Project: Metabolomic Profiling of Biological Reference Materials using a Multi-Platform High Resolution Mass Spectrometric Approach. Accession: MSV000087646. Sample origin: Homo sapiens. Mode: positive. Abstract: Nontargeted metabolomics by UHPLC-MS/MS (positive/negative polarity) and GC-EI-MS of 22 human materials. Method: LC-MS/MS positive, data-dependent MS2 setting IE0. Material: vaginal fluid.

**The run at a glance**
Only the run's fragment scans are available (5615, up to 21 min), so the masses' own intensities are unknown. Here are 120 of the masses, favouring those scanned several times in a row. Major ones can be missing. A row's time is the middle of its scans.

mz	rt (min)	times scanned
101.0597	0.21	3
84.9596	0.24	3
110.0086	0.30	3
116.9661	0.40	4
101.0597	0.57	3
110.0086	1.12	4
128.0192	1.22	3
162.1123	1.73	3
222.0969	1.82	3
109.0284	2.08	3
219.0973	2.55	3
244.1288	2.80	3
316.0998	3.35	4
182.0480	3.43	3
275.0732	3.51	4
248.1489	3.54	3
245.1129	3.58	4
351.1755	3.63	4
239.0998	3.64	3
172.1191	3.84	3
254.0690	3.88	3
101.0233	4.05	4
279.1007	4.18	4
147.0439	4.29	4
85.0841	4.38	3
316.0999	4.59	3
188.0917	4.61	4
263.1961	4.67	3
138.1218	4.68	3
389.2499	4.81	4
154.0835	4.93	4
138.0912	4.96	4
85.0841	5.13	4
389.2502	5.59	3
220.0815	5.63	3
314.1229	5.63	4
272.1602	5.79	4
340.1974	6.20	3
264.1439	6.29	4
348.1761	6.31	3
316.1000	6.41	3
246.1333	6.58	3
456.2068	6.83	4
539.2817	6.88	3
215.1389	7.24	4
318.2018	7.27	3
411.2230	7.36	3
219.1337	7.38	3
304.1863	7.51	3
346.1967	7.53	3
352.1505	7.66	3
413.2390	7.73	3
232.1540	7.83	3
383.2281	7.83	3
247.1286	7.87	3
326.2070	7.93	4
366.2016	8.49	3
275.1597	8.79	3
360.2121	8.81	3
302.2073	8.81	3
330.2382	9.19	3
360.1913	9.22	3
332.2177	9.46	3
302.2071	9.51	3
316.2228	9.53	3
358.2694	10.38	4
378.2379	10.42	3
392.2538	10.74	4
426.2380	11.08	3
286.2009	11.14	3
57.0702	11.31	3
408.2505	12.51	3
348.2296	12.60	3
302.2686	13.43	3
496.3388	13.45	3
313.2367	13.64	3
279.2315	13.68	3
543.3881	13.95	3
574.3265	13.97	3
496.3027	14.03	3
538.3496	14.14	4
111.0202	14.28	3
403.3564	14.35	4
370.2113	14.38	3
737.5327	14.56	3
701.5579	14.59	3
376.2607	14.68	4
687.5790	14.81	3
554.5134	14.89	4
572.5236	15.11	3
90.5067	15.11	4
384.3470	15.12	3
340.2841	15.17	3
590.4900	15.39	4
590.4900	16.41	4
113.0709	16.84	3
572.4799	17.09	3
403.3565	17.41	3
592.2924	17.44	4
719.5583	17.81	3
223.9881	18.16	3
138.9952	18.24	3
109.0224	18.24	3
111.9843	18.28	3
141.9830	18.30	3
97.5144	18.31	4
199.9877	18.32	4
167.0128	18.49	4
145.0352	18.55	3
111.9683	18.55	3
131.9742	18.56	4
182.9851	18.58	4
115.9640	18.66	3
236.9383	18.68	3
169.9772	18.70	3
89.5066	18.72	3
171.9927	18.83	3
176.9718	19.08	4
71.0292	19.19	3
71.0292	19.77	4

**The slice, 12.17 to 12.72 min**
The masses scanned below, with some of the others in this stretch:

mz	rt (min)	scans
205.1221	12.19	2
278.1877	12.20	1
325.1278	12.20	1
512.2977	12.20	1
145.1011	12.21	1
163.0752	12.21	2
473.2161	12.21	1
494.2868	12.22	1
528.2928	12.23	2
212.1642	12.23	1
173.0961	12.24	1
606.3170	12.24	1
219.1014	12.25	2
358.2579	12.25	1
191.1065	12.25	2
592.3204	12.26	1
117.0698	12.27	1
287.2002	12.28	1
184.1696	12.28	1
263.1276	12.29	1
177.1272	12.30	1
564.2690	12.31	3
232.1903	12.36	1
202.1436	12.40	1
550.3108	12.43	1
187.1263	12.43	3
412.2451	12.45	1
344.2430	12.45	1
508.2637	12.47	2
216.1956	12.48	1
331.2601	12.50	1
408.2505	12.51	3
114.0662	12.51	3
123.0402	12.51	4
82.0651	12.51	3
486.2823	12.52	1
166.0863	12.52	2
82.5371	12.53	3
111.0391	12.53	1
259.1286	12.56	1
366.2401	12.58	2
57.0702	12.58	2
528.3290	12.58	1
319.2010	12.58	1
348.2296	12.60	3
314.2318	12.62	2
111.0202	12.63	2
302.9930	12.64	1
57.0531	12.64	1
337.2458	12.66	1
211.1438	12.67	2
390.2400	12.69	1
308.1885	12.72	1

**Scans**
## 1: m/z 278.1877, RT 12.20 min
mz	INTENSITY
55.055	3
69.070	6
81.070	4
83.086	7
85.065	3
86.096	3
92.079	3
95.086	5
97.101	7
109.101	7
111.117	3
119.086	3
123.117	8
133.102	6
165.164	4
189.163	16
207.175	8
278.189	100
By mass alone: 165.164 C12H21+, 133.102 C10H13+, 123.117 C9H15+, 119.086 C9H11+, 111.117 C8H15+, 109.101 C8H13+, 97.101 C7H13+, 95.086 C7H11+, 86.096 C5H12N+, 85.065 C5H9O+, 83.086 C6H11+, 81.070 C6H9+, 69.070 C5H9+, 55.055 C4H7+. Commonly read as 86.096 (leucine or isoleucine immonium), though other structures fit.

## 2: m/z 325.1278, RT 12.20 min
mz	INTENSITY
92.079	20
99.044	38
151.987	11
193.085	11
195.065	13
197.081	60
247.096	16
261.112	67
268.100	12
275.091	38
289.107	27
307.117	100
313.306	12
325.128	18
C16H21O7+; most likely C16H20O7 as [M+H]+. No structure assigned. (p = 0.74).
Annotated peaks: 325.128: C16H21O7+ (precursor); 307.117: C16H19O6+ (loss of H2O); 289.107: C16H17O5+ (loss of 2 H2O); 275.091: C15H15O5+; 261.112: C15H17O4+ (loss of CH2O2 + H2O); 247.096: C14H15O4+ (loss of C2H6O3); 197.081: C10H13O4+ (loss of C6H8O3); 195.065: C10H11O4+ (loss of C6H10O3); 99.044: C5H7O2+

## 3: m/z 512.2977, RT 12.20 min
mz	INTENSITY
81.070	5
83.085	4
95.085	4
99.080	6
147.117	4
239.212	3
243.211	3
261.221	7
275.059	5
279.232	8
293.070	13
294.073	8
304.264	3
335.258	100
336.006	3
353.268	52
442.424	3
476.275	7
Composition C23H47NO9P+; not identified further. (p = 0.91). Likely class: Glycerophospholipids.
Annotated peaks: 353.268: C21H37O4+; 335.258: C21H35O3+; 279.232: C18H31O2+; 261.221: C18H29O+; 147.117: C11H15+; 99.080: C6H11O+; 95.085: C7H11+; 81.070: C6H9+

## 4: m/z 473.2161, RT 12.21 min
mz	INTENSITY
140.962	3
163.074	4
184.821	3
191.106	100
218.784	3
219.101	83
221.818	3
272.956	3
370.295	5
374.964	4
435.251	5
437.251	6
Composition C26H33O8+; not identified further. (p = 0.98).
Annotated peaks: 219.101: C13H15O3+; 191.106: C12H15O2+

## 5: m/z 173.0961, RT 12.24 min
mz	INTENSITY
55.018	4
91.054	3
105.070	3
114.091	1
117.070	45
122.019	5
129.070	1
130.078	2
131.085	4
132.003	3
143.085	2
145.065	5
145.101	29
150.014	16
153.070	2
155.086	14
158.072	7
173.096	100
Composition C12H13O+; not identified further. Possibly formed in the source. (p = 1.00).
Annotated peaks: 173.096: C12H13O+ (precursor); 158.072: C11H10O+•; 155.086: C12H11+ (loss of H2O); 145.101: C11H13+ (loss of CO); 145.065: C10H9O+ (loss of C2H4); 143.085: C11H11+ (loss of CH2O); 131.085: C10H11+ (loss of C2H2O); 117.070: C9H9+ (loss of C3H4O); 105.070: C8H9+ (loss of C4H4O); 91.054: C7H7+ (loss of C5H6O); 55.018: C3H3O+ (loss of C9H10)

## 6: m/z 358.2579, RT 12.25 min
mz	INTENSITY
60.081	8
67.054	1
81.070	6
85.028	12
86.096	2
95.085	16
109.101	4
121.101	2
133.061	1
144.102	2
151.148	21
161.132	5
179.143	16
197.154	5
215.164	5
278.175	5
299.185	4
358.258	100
CAR 12:1;O, C19H35NO5, [M+H]+; acylcarnitine by its class-specific fragments.
Annotated peaks: 358.258: C19H36NO5+ (precursor); 299.185: C16H27O5+ (loss of C3H9N); 278.175: C16H24NO3+; 215.164: C12H23O3+ (loss of C7H13NO2); 197.154: C12H21O2+ (loss of C7H15NO3); 179.143: C12H19O+ (loss of C7H17NO4); 161.132: C12H17+; 151.148: C11H19+; 144.102: C7H14NO2+; 121.101: C9H13+; 109.101: C8H13+; 95.085: C7H11+; 86.096: C5H12N+; 85.028: C4H5O2+; 81.070: C6H9+; 67.054: C5H7+; 60.081: C3H10N+

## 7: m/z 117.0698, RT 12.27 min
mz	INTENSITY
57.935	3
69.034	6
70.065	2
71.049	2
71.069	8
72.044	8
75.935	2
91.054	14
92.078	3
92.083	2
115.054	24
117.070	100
By mass alone: 115.054 C9H7+, 91.054 C7H7+. Commonly read as 91.054 (benzyl or tropylium), though other structures fit.

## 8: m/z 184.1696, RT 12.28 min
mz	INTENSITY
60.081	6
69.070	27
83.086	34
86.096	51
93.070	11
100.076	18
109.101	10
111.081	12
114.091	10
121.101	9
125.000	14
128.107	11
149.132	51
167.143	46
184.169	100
Composition C11H22NO+; not identified further. (p = 0.98).
Annotated peaks: 184.169: C11H22NO+ (precursor); 167.143: C11H19O+ (loss of NH3); 149.132: C11H17+ (loss of H2O + NH3); 128.107: C7H14NO+ (loss of C4H8); 121.101: C9H13+; 114.091: C6H12NO+ (loss of C5H10); 111.081: C7H11O+ (loss of C4H11N); 109.101: C8H13+ (loss of C3H9NO); 100.076: C5H10NO+ (loss of C6H12); 93.070: C7H9+; 86.096: C5H12N+ (loss of C6H10O); 83.086: C6H11+ (loss of C5H11NO); 69.070: C5H9+ (loss of C6H13NO); 60.081: C3H10N+ (loss of C8H12O)

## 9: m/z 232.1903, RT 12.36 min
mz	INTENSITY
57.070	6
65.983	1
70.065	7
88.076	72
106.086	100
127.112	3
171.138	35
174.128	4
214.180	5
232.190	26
[M+H]+ of C12H25NO3, probably N,N-bis(2-hydroxyethyl)octanamide, CCCCCCCC(=O)N(CCO)CCO. (p = 0.78). Likely class: Fatty Acyls.
Structure candidates for C12H25NO3 [M+H]+, most likely first: N,N-bis(2-hydroxyethyl)octanamide, CCCCCCCC(=O)N(CCO)CCO: 0.78; other: 0.22
Annotated peaks: 232.190: C12H26NO3+ (precursor); 214.180: C12H24NO2+ (loss of H2O); 171.138: C10H19O2+ (loss of C2H7NO); 106.086: C4H12NO2+ (*N(CCO)CCO); 88.076: C4H10NO+ (loss of C8H16O2); 70.065: C4H8N+ (loss of C8H18O3); 57.070: C4H9+ (*CCCC)

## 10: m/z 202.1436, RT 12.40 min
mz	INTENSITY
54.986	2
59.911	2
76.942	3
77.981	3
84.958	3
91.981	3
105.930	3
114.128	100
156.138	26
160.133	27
[M+H]+ of C10H19NO3, probably N-Acetylaminooctanoic acid, CCCCCCC(NC(C)=O)C(=O)O. (p = 0.73).
Structure candidates for C10H19NO3 [M+H]+, most likely first: N-Acetylaminooctanoic acid, CCCCCCC(NC(C)=O)C(=O)O: 0.73; other: 0.27
Annotated peaks: 160.133: C8H18NO2+ (loss of C2H2O); 156.138: C9H18NO+ (loss of CH2O2); 114.128: C7H16N+ (loss of C3H4O3)

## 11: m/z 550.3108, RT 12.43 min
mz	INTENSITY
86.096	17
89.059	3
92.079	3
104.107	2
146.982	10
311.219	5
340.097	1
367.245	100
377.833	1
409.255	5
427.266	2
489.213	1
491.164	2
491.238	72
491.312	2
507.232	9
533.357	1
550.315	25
A weak lead: LPC 16:0;O2, C24H50NO9P, [M+Na]+. (p = 0.82).
Annotated peaks: 550.315: C24H50NNaO9P+ (precursor); 491.238: C21H41NaO9P+ (loss of C3H9N); 367.245: C19H36NaO5+ (loss of C5H14NO4P); 311.219: C16H32NaO4+; 146.982: C2H5NaO4P+; 86.096: C5H12N+

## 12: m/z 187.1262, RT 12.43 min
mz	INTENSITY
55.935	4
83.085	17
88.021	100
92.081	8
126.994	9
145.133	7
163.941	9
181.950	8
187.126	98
Tentatively 3-cyclohexyl-1,1-dimethylthiourea, CN(C)C(=S)NC1CCCCC1 (C9H18N2S, [M+H]+). A better scan would help confirm this. (p = 0.53).
Structure candidates for C9H18N2S [M+H]+, most likely first: 3-cyclohexyl-1,1-dimethylthiourea, CN(C)C(=S)NC1CCCCC1: 0.53; other: 0.47
Annotated peaks: 187.126: C9H19N2S+ (precursor); 88.021: C3H6NS+ (loss of C6H13N); 83.085: C6H11+ (loss of C3H8N2S)

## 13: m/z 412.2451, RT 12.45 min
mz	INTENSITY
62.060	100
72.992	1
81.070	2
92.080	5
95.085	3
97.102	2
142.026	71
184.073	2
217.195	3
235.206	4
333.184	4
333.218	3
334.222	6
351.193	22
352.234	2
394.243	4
C18H39NO7P+; most likely C18H38NO7P as [M+H]+. No structure assigned. (p = 0.96).
Annotated peaks: 351.193: C16H32O6P+ (loss of C2H7NO); 235.206: C16H27O+; 142.026: C2H9NO4P+; 62.060: C2H8NO+

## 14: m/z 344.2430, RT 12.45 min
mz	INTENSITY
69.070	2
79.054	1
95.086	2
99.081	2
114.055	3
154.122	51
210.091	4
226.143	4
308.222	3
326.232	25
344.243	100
C18H34NO5+; most likely C18H33NO5 as [M+H]+. No structure assigned. (p = 0.95).
Annotated peaks: 344.243: C18H34NO5+ (precursor); 326.232: C18H32NO4+ (loss of H2O); 308.222: C18H30NO3+ (loss of 2 H2O); 226.143: C12H20NO3+ (loss of C6H14O2); 154.122: C9H16NO+ (loss of C9H18O4); 114.055: C5H8NO2+; 69.070: C5H9+

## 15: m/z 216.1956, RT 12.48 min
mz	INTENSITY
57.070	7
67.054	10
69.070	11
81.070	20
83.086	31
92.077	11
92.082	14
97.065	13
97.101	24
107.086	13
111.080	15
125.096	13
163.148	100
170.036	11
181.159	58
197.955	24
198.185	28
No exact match. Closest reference: 3-hydroxylauric acid, CCCCCCCCCC(O)CC(=O)O ([M+H]+ 217.1798), shifted by -0.9840 (+HN -O). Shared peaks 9, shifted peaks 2. Formula C12H25NO2, [M+H]+. The scaffold is a hypothesis.
Annotated peaks: 198.185: C12H24NO+ (loss of H2O); 181.159: C12H21O+ (loss of H2O + NH3); 163.148: C12H19+ (loss of 2 H2O + NH3); 111.080: C7H11O+; 107.086: C8H11+; 97.101: C7H13+ (loss of C5H13NO2); 97.065: C6H9O+; 83.086: C6H11+ (loss of C6H15NO2); 81.070: C6H9+

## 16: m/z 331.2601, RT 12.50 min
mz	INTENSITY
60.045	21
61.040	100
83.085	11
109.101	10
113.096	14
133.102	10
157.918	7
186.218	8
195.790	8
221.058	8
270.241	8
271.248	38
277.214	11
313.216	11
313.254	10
By mass alone: 113.096 C7H13O+, 109.101 C8H13+, 83.085 C6H11+, 60.045 C2H6NO+.

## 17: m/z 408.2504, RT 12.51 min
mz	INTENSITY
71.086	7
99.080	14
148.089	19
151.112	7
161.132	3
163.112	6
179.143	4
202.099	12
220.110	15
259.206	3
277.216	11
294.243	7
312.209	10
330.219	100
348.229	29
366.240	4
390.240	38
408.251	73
Losses from the precursor: H2O to 390.240, C2H4O2 to 348.229. Ranked ion formulas (unconfirmed): C19H39NO6P+, score 0.83; C24H35NNaO3+, score 0.12. Top candidate: [M+H]+ of C19H38NO6P. Under C19H39NO6P+: assigned ions: 390.240 C19H37NO5P+, 348.229 C17H35NO4P+, 330.219 C17H33NO3P+, 294.243 C18H32NO2+, 277.216 C18H29O2+, 220.110 C9H19NO3P+, 163.112 C11H15O+, 151.112 C10H15O+, 99.080 C6H11O+, 71.086 C5H11+.

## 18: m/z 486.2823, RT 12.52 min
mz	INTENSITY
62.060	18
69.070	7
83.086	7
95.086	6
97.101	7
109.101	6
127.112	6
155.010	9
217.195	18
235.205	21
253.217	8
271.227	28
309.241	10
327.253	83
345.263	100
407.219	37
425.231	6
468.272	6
Losses from the precursor: C2H8NO4P to 345.263. Ranked ion formulas (unconfirmed): C21H45NO9P+, score 0.80; C26H41NNaO6+, score 0.14. Top candidate: [M+H]+ of C21H44NO9P. Under C21H45NO9P+: assigned ions: 468.272 C21H43NO8P+, 425.231 C19H38O8P+, 407.219 C19H36O7P+, 345.263 C19H37O5+, 327.253 C19H35O4+, 309.241 C19H33O3+, 271.227 C16H31O3+, 253.217 C16H29O2+, 235.205 C16H27O+, 217.195 C16H25+, 155.010 C3H8O5P+, 127.112 C8H15O+, 109.101 C8H13+, 97.101 C7H13+, 95.086 C7H11+, 83.086 C6H11+, 69.070 C5H9+, 62.060 C2H8NO+.

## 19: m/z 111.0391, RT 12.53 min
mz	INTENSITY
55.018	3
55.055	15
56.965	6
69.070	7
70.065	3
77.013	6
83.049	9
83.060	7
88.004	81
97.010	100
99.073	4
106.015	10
Not annotated.

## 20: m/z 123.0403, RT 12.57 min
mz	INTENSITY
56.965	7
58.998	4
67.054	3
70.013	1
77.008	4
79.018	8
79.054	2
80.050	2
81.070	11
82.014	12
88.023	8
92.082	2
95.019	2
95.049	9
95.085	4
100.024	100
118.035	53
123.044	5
Probably not a sample metabolite as such: magnesium adduct ion, MgC4H7N2O+. (p = 0.92)

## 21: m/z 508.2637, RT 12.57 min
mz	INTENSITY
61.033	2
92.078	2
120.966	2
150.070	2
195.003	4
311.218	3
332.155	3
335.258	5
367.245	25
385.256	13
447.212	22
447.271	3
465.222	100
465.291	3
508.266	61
Losses from the precursor: C2H8NO4P to 367.245. Ranked ion formulas (unconfirmed): C27H43NO4PS+, score 0.50. Top candidate: [M+H]+ of C27H42NO4PS. Under C27H43NO4PS+: fragment formulas: 465.222 C25H38O4PS+, 447.212 C25H36O3PS+, 385.256 C25H37OS+, 367.245 C25H35S+.

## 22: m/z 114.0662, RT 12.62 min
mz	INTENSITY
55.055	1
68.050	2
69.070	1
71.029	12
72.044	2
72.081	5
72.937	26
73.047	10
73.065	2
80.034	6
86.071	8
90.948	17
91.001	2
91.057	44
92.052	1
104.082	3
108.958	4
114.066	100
Best ion formula, uncertain: C4H8N3O+. This spectrum alone may not be enough to confirm it.

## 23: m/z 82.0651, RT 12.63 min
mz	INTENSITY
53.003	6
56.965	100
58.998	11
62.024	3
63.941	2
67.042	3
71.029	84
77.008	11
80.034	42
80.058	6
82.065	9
Composition C5H8N+; not identified further. Another ion of the same compound would help confirm this. Some main peaks are unassigned, so the spectrum may be mixed.

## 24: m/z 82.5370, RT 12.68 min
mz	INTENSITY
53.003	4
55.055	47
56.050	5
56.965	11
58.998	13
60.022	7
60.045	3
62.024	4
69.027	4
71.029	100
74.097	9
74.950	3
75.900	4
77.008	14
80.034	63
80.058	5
Unknown.

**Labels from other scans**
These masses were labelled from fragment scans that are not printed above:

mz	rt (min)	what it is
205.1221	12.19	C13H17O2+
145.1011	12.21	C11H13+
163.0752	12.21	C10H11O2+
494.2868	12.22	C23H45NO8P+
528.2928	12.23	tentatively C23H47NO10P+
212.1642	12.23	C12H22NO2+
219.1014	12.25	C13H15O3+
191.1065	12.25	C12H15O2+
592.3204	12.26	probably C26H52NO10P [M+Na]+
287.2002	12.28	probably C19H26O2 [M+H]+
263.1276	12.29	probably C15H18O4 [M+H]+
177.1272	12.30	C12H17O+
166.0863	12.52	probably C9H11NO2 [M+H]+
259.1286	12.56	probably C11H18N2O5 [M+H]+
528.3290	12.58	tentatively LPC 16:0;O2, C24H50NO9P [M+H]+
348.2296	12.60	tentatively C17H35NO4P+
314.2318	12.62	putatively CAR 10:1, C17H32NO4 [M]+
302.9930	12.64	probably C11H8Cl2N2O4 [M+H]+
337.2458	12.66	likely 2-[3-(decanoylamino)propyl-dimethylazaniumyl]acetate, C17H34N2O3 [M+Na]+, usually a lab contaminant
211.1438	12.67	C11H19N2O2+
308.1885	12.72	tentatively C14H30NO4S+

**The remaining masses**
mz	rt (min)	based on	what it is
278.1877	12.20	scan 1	unknown
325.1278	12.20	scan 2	probably C16H20O7 [M+H]+
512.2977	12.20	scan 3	C23H47NO9P+
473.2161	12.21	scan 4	C26H33O8+
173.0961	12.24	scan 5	C12H13O+
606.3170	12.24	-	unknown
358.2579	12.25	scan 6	CAR 12:1;O, C19H35NO5 [M+H]+
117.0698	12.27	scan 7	unknown
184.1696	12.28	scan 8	C11H22NO+
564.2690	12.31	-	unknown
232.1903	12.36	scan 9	likely N,N-bis(2-hydroxyethyl)octanamide, C12H25NO3 [M+H]+, usually a lab contaminant
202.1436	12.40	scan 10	likely N-Acetylaminooctanoic acid, C10H19NO3 [M+H]+
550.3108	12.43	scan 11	tentatively LPC 16:0;O2, C24H50NO9P [M+Na]+
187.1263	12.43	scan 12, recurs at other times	tentatively 3-cyclohexyl-1,1-dimethylthiourea, C9H18N2S [M+H]+ (perhaps background, or a peak's tail)
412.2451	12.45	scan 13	probably C18H38NO7P [M+H]+
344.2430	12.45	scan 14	probably C18H33NO5 [M+H]+
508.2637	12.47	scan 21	unknown
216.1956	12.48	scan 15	probably C12H25NO2 [M+H]+
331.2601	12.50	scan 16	unknown
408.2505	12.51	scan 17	unknown
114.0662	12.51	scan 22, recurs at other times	tentatively C4H8N3O+ (perhaps background, or a peak's tail)
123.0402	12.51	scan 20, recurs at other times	probably a magnesium adduct ion (perhaps background, or a peak's tail)
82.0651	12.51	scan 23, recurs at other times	probably C5H8N+ (the spectrum may be mixed) (perhaps background, or a peak's tail)
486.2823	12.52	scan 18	unknown
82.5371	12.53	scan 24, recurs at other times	unknown (perhaps background, or a peak's tail)
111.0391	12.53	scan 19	unknown
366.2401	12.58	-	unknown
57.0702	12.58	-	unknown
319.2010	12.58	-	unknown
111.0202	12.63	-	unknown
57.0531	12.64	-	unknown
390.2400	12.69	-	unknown